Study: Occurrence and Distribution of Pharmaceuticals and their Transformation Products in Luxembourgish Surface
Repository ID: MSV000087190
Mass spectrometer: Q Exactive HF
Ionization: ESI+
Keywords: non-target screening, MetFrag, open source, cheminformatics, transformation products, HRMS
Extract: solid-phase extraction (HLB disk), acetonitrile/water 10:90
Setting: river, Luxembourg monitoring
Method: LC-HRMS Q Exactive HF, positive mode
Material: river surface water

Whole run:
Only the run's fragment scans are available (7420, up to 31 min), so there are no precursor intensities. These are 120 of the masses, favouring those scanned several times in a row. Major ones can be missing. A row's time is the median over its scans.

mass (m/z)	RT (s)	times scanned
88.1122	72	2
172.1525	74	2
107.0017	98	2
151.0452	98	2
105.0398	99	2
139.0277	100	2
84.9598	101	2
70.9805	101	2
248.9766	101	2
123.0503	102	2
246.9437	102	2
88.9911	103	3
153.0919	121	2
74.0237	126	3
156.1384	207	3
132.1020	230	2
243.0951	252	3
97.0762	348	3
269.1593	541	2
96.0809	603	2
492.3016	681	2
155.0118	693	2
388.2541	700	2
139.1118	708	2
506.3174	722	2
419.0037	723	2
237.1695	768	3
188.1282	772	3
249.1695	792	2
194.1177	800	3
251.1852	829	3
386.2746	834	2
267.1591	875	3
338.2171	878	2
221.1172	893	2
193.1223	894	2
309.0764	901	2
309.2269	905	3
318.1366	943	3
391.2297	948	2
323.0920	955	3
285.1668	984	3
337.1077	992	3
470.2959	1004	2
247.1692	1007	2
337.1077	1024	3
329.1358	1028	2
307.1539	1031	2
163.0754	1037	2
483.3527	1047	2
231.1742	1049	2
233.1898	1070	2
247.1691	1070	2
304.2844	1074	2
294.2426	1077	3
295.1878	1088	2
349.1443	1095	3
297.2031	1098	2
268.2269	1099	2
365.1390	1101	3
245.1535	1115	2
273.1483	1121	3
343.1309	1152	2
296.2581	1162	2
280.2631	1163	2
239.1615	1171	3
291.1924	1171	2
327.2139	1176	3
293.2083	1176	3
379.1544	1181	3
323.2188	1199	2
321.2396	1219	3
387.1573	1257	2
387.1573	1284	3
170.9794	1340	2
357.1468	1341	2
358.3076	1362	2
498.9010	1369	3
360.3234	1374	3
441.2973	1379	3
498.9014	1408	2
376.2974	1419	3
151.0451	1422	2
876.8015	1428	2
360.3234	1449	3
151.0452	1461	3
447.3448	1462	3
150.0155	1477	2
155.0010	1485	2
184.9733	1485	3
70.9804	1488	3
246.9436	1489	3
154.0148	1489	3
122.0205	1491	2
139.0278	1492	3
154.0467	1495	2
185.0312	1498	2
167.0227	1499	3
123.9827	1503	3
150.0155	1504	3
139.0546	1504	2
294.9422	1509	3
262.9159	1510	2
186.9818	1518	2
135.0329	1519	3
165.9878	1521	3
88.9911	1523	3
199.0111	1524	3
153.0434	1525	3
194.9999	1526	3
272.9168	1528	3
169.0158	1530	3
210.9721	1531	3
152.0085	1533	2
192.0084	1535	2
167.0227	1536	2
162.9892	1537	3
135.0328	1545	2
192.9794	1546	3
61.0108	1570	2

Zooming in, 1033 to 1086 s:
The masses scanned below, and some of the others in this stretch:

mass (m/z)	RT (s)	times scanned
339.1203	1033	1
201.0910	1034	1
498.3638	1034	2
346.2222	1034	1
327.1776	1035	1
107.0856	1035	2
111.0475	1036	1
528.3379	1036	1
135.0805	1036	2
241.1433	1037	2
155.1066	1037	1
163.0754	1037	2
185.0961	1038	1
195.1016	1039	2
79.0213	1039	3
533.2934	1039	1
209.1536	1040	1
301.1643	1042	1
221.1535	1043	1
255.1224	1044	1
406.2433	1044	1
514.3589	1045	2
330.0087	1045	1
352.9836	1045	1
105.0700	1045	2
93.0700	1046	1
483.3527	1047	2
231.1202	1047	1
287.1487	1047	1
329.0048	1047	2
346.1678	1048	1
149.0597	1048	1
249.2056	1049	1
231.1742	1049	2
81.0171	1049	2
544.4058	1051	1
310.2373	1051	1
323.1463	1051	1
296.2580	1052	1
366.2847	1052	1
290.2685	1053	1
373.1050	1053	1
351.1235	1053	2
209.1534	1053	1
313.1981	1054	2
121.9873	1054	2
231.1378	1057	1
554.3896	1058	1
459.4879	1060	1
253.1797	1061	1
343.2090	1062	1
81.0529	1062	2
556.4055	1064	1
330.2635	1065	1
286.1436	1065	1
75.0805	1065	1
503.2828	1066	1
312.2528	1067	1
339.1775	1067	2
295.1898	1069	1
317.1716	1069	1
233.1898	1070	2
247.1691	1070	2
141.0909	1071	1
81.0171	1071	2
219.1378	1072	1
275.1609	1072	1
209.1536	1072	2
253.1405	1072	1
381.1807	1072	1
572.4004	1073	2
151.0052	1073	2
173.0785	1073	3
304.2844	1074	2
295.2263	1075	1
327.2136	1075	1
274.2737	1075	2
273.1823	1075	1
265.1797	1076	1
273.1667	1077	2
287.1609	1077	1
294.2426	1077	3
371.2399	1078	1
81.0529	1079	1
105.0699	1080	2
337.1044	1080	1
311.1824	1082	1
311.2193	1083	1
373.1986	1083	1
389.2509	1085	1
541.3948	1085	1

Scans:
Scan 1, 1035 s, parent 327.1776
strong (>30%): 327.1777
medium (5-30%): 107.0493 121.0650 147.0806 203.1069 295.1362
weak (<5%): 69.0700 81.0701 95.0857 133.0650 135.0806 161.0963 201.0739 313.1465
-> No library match. Formula candidates: C15H28NaO6+ 0.09. By mass alone: 135.0806 C9H11O+, 121.0650 C8H9O+, 107.0493 C7H7O+, 95.0857 C7H11+, 81.0701 C6H9+, 69.0700 C5H9+.

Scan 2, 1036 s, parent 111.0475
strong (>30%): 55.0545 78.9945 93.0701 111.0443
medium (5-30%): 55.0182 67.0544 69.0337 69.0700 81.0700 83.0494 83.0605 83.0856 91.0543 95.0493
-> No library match. No formula scored well.

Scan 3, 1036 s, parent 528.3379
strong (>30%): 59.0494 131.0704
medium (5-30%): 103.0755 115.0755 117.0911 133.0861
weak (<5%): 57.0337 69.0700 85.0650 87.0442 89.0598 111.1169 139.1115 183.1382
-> C24H50NO11+; most likely C24H46O11 as [M+NH4]+. No structure assigned. (p = 0.88).
Assigned peaks: 59.0494: C3H7O+; 89.0598: C4H9O2+; 103.0755: C5H11O2+; 115.0755: C6H11O2+; 117.0911: C6H13O2+; 131.0704: C6H11O3+; 133.0861: C6H13O3+

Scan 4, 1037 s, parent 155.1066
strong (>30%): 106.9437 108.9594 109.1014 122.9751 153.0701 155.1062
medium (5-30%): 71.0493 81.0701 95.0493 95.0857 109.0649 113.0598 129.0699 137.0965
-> C9H15O2+; most likely C9H14O2 as [M+H]+. No structure assigned.

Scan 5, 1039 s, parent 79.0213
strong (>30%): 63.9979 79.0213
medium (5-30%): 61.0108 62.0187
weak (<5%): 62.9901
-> Best structure, with high confidence: Dimethyl sulfoxide, C[S+](C)[O-] (C2H6OS, [M+H]+). (p = 0.90).
Assigned peaks: 61.0108: C2H5S+; 79.0213: precursor
Chance of each structure for C2H6OS [M+H]+: Dimethyl sulfoxide, C[S+](C)[O-] (90%); other (10%)

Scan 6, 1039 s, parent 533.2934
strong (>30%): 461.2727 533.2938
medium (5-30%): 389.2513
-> Appears at about the same time as scan 3, and the two masses fit one molecule, C24H46O11, as [M+NH4]+ there and [M+Na]+ here. So this ion is probably C24H46NaO11+.
Assigned peaks: 389.2513: C18H38NaO7+; 461.2727: C21H42NaO9+; 533.2938: precursor

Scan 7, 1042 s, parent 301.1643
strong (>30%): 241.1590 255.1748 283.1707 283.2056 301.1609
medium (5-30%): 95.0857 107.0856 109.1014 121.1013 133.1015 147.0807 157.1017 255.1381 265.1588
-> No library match. No formula scored well. Precursor loses C6H12O6 to 121.1013. By mass alone: 157.1017 C12H13+, 133.1015 C10H13+, 121.1013 C9H13+, 109.1014 C8H13+, 107.0856 C8H11+, 95.0857 C7H11+.

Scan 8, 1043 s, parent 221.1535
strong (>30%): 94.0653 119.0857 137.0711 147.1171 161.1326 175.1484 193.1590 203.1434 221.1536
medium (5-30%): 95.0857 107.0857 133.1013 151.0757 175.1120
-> Composition C14H21O2+; not identified further. (p = 1.00).
Assigned peaks: 95.0857: C7H11+; 107.0857: C8H11+; 119.0857: C9H11+; 133.1013: C10H13+; 147.1171: C11H15+; 151.0757: C9H11O2+; 161.1326: C12H17+; 175.1120: C12H15O+; 175.1484: C13H19+; 193.1590: C13H21O+; 203.1434: C14H19O+; 221.1536: precursor

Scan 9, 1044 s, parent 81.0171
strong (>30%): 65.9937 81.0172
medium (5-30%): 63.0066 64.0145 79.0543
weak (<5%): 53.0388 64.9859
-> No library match. No formula scored well. Precursor loses H2O to 63.0066.

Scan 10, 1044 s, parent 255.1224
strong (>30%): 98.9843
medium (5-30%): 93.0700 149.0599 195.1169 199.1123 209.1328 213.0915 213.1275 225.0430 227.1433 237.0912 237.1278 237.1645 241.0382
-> Tentative composition C13H19O5+. A better scan would help confirm this.

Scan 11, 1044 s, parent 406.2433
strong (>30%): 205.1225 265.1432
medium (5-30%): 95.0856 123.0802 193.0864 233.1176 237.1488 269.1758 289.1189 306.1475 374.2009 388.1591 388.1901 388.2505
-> Composition C19H36NO8+; not identified further. A better scan would help confirm this.

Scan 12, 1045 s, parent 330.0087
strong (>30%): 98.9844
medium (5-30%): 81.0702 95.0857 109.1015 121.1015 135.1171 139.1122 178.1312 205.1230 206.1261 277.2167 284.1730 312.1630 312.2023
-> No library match. No formula scored well. By mass alone: 121.1015 C9H13+, 109.1015 C8H13+, 95.0857 C7H11+, 81.0702 C6H9+.

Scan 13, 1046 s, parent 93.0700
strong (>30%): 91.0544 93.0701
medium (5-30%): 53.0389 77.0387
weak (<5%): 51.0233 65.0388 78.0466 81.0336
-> Composition C7H9+; not identified further.

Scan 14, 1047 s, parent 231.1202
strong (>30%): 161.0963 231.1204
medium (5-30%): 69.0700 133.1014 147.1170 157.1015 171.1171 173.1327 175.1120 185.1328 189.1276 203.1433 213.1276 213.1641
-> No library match. No formula scored well. By mass alone: 173.1327 C13H17+, 171.1171 C13H15+, 157.1015 C12H13+, 147.1170 C11H15+, 133.1014 C10H13+, 69.0700 C5H9+.

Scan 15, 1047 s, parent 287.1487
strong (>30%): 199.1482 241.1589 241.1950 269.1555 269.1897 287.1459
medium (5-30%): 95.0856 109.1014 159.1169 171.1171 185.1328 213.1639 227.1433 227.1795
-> Tentative composition C14H23O6+. Another ion of the same compound would help confirm this.

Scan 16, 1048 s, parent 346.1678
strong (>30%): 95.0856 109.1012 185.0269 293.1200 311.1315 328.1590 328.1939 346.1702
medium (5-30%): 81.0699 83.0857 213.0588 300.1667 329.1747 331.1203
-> Tentative composition C16H28NO5S+. (p = 0.59).
Assigned peaks: 81.0699: C6H9+; 83.0857: C6H11+; 95.0856: C7H11+; 109.1012: C8H13+; 185.0269: C8H9O3S+; 213.0588: C10H13O3S+; 293.1200: C16H21O3S+; 311.1315: C16H23O4S+; 328.1590: C16H26NO4S+; 346.1702: precursor

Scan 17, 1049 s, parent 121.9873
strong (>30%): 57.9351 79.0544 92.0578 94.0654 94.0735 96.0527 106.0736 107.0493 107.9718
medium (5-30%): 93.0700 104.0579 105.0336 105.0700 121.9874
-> Reads as inorganic or metal-containing ion. A better scan would help confirm this. (p = 0.78)

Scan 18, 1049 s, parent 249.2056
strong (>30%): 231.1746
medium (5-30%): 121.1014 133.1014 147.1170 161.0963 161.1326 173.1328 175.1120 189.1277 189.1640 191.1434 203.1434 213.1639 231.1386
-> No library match. No formula scored well.

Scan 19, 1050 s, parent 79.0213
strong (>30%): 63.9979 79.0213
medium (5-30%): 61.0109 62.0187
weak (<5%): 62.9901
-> Best structure, with high confidence: Dimethyl sulfoxide, C[S+](C)[O-] (C2H6OS, [M+H]+). (p = 0.90).
Assigned peaks: 61.0109: C2H5S+; 62.9901: CH3OS+; 79.0213: precursor
Chance of each structure for C2H6OS [M+H]+: Dimethyl sulfoxide, C[S+](C)[O-] (90%); other (10%)

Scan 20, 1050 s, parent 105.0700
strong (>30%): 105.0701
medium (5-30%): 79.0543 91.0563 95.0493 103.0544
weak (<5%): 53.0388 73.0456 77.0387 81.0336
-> Composition C8H9+; not identified further.

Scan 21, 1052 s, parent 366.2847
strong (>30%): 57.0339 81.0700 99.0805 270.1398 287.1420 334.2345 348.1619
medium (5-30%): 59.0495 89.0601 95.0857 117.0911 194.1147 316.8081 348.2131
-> C18H40NO6+; most likely C18H36O6 as [M+NH4]+. No structure assigned. A better scan would help confirm this. (p = 0.90).
Assigned peaks: 57.0339: C3H5O+; 59.0495: C3H7O+; 81.0700: C6H9+; 89.0601: C4H9O2+; 95.0857: C7H11+; 99.0805: C6H11O+; 117.0911: C6H13O2+
Chance of each structure for C18H36O6 [M+NH4]+: C=CCOCC(C)OCC(C)OCC(C)OCC(C)OCC(C)O (34%); C=CCOC(C)COC(C)COC(C)COC(C)COC(C)CO (15%); CC1COC(C)COC(C)COC(C)COC(C)COC(C)CO1 (15%); other (36%)

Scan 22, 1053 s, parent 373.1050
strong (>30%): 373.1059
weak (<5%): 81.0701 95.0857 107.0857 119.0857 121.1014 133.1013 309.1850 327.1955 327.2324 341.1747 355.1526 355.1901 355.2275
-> Tentative composition C21H18NaO5+. Another ion of the same compound would help confirm this.

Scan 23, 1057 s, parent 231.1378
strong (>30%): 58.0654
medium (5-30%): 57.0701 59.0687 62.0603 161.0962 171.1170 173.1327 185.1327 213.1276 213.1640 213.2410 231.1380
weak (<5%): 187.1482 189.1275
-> Tentative composition C15H19O2+.

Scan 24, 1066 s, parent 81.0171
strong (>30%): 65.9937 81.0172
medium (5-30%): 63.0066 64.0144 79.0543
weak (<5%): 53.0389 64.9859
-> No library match. No formula scored well. Precursor loses H2O to 63.0066.

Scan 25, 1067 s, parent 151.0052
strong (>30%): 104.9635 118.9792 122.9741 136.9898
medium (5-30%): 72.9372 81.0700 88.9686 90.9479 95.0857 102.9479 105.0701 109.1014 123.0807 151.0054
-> Reads as inorganic or metal-containing ion. (p = 0.80)

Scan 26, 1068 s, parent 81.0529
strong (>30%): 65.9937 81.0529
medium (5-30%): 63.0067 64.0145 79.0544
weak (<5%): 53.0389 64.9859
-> Tentative composition C5H6N+. What was isolated is the M+1 isotope of that ion.

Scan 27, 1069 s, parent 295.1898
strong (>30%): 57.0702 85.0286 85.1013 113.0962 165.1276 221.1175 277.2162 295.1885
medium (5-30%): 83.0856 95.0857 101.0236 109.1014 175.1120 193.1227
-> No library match. No formula scored well. By mass alone: 165.1276 C11H17O+, 113.0962 C7H13O+, 109.1014 C8H13+, 101.0236 C4H5O3+, 95.0857 C7H11+, 85.1013 C6H13+, 85.0286 C4H5O2+, 83.0856 C6H11+, 57.0702 C4H9+.

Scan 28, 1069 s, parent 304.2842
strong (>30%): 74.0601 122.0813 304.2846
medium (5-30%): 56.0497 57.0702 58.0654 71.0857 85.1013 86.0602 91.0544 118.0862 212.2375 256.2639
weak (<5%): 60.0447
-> C17H38NO3+; most likely C17H37NO3 as [M+H]+. No structure assigned. (p = 0.79).
Assigned peaks: 56.0497: C3H6N+; 57.0702: C4H9+; 58.0654: C3H8N+; 71.0857: C5H11+; 74.0601: C3H8NO+; 85.1013: C6H13+; 86.0602: C4H8NO+; 91.0544: C7H7+; 118.0862: C5H12NO2+; 122.0813: C4H12NO3+; 212.2375: C14H30N+; 256.2639: C16H34NO+; 304.2846: precursor
Chance of each structure for C17H37NO3 [M+H]+: N,N-bis(2-hydroxyethyl)tridecan-1-amine oxide, CCCCCCCCCCCCC[N+]([O-])(CCO)CCO (51%); CCCCCCCCCCCC(C)[N+]([O-])(CCO)CCO (in silico) (3%); other (46%)

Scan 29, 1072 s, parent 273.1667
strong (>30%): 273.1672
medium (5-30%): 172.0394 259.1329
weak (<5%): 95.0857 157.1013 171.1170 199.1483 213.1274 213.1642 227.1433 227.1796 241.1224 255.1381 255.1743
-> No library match. No formula scored well. By mass alone: 171.1170 C13H15+, 157.1013 C12H13+, 95.0857 C7H11+.

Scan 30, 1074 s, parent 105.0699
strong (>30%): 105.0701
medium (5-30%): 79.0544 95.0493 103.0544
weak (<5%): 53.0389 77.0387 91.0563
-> Composition C8H9+; not identified further.

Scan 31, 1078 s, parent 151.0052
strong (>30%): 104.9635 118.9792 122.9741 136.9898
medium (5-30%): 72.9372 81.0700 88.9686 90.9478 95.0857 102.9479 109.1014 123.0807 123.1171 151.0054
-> Reads as inorganic or metal-containing ion. (p = 0.80)

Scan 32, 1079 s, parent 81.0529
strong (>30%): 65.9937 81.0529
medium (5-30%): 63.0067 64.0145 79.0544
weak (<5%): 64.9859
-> Tentative composition C5H6N+. What was isolated is the M+1 isotope of that ion.

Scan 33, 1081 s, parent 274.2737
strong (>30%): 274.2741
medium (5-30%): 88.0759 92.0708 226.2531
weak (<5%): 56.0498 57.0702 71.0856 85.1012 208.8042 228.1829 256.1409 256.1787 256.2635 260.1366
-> C16H36NO2+; most likely C16H35NO2 as [M+H]+. No structure assigned. (p = 0.84).
Assigned peaks: 56.0498: C3H6N+; 57.0702: C4H9+; 71.0856: C5H11+; 85.1012: C6H13+; 88.0759: C4H10NO+; 92.0708: C3H10NO2+; 226.2531: C15H32N+; 256.2635: C16H34NO+; 274.2741: precursor
Chance of each structure for C16H35NO2 [M+H]+: N-(2-hydroxyethyl)-N-methyltridecan-1-amine oxide, CCCCCCCCCCCCC[N+](C)([O-])CCO (15%); 3-(tridecylamino)propane-1,2-diol, CCCCCCCCCCCCCNCC(O)CO (3%); other (82%)

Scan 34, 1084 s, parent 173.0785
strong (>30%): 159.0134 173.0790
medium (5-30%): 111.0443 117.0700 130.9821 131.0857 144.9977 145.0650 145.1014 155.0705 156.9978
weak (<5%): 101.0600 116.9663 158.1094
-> Tentative composition C6H14NaO4+. Another ion of the same compound would help confirm this.

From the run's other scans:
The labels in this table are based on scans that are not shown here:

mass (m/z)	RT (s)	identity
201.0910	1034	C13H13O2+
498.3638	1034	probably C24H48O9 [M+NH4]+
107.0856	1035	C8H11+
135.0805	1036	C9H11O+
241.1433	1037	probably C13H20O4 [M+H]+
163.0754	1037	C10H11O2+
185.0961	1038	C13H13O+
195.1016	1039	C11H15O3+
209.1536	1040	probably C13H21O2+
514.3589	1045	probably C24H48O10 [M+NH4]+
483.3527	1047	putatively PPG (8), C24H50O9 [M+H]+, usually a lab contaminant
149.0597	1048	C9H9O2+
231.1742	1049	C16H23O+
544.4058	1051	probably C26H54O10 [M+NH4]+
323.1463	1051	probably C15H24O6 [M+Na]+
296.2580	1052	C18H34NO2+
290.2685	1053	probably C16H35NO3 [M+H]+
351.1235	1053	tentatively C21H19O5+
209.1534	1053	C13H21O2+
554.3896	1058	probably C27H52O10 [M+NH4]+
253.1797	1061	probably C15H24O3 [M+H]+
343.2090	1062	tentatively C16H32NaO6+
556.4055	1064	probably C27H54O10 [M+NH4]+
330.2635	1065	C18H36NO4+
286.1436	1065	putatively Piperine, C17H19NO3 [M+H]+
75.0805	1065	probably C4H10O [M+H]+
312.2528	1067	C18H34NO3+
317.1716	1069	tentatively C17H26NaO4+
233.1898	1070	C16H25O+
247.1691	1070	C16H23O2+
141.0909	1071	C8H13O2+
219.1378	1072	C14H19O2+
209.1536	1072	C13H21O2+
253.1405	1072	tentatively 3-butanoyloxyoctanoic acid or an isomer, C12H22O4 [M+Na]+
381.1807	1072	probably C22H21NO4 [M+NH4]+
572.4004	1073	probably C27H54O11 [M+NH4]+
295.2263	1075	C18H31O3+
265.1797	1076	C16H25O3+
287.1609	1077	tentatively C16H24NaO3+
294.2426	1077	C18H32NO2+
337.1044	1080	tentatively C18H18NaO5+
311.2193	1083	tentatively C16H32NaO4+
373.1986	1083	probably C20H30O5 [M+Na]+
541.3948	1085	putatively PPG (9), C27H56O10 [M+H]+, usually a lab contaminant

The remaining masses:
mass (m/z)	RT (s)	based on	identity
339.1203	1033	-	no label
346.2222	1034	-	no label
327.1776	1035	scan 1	no label
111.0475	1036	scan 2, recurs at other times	no label (perhaps background, or a peak's tail)
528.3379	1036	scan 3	probably C24H46O11 [M+NH4]+
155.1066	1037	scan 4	probably C9H14O2 [M+H]+
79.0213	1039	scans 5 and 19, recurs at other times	Dimethyl sulfoxide, C2H6OS [M+H]+, usually a lab contaminant (perhaps background, or a peak's tail)
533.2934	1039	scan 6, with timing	probably [M+Na]+ of the molecule that gives 528.3379 (C24H46O11)
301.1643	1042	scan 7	no label
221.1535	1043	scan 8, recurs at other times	C14H21O2+ (perhaps background, or a peak's tail)
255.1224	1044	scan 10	tentatively C13H19O5+
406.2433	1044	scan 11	probably C19H36NO8+
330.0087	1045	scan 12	no label
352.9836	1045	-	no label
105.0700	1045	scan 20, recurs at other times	probably C8H9+ (perhaps background, or a peak's tail)
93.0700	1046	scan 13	probably C7H9+
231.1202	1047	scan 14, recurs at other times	no label (perhaps background, or a peak's tail)
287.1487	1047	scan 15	tentatively C14H23O6+
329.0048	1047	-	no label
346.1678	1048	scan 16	tentatively C16H28NO5S+
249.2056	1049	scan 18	no label
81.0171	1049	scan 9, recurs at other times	no label (perhaps background, or a peak's tail)
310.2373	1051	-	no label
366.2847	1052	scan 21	probably C18H36O6 [M+NH4]+
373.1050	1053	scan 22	tentatively C21H18NaO5+
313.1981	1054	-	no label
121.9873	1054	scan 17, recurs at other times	probably an inorganic or metal-containing ion (perhaps background, or a peak's tail)
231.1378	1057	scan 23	tentatively C15H19O2+
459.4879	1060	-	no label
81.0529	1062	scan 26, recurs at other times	perhaps an isotope peak of C5H6N+ (perhaps background, or a peak's tail)
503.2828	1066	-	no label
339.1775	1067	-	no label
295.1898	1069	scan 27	no label
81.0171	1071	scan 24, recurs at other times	no label (perhaps background, or a peak's tail)
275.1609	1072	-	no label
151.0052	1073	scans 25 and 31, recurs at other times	probably an inorganic or metal-containing ion (perhaps background, or a peak's tail)
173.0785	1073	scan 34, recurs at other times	tentatively C6H14NaO4+ (perhaps background, or a peak's tail)
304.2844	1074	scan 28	probably C17H37NO3 [M+H]+
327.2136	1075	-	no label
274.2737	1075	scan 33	probably C16H35NO2 [M+H]+
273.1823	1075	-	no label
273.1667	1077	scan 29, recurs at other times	no label (perhaps background, or a peak's tail)
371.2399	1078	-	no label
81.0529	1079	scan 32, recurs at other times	perhaps an isotope peak of C5H6N+ (perhaps background, or a peak's tail)
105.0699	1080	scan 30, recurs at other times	probably C8H9+ (perhaps background, or a peak's tail)
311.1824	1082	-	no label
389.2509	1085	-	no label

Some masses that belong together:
- At 1036 s, 2 masses probably come from one molecule, C24H46O11: 528.3379 [M+NH4]+ and 533.2934 [M+Na]+.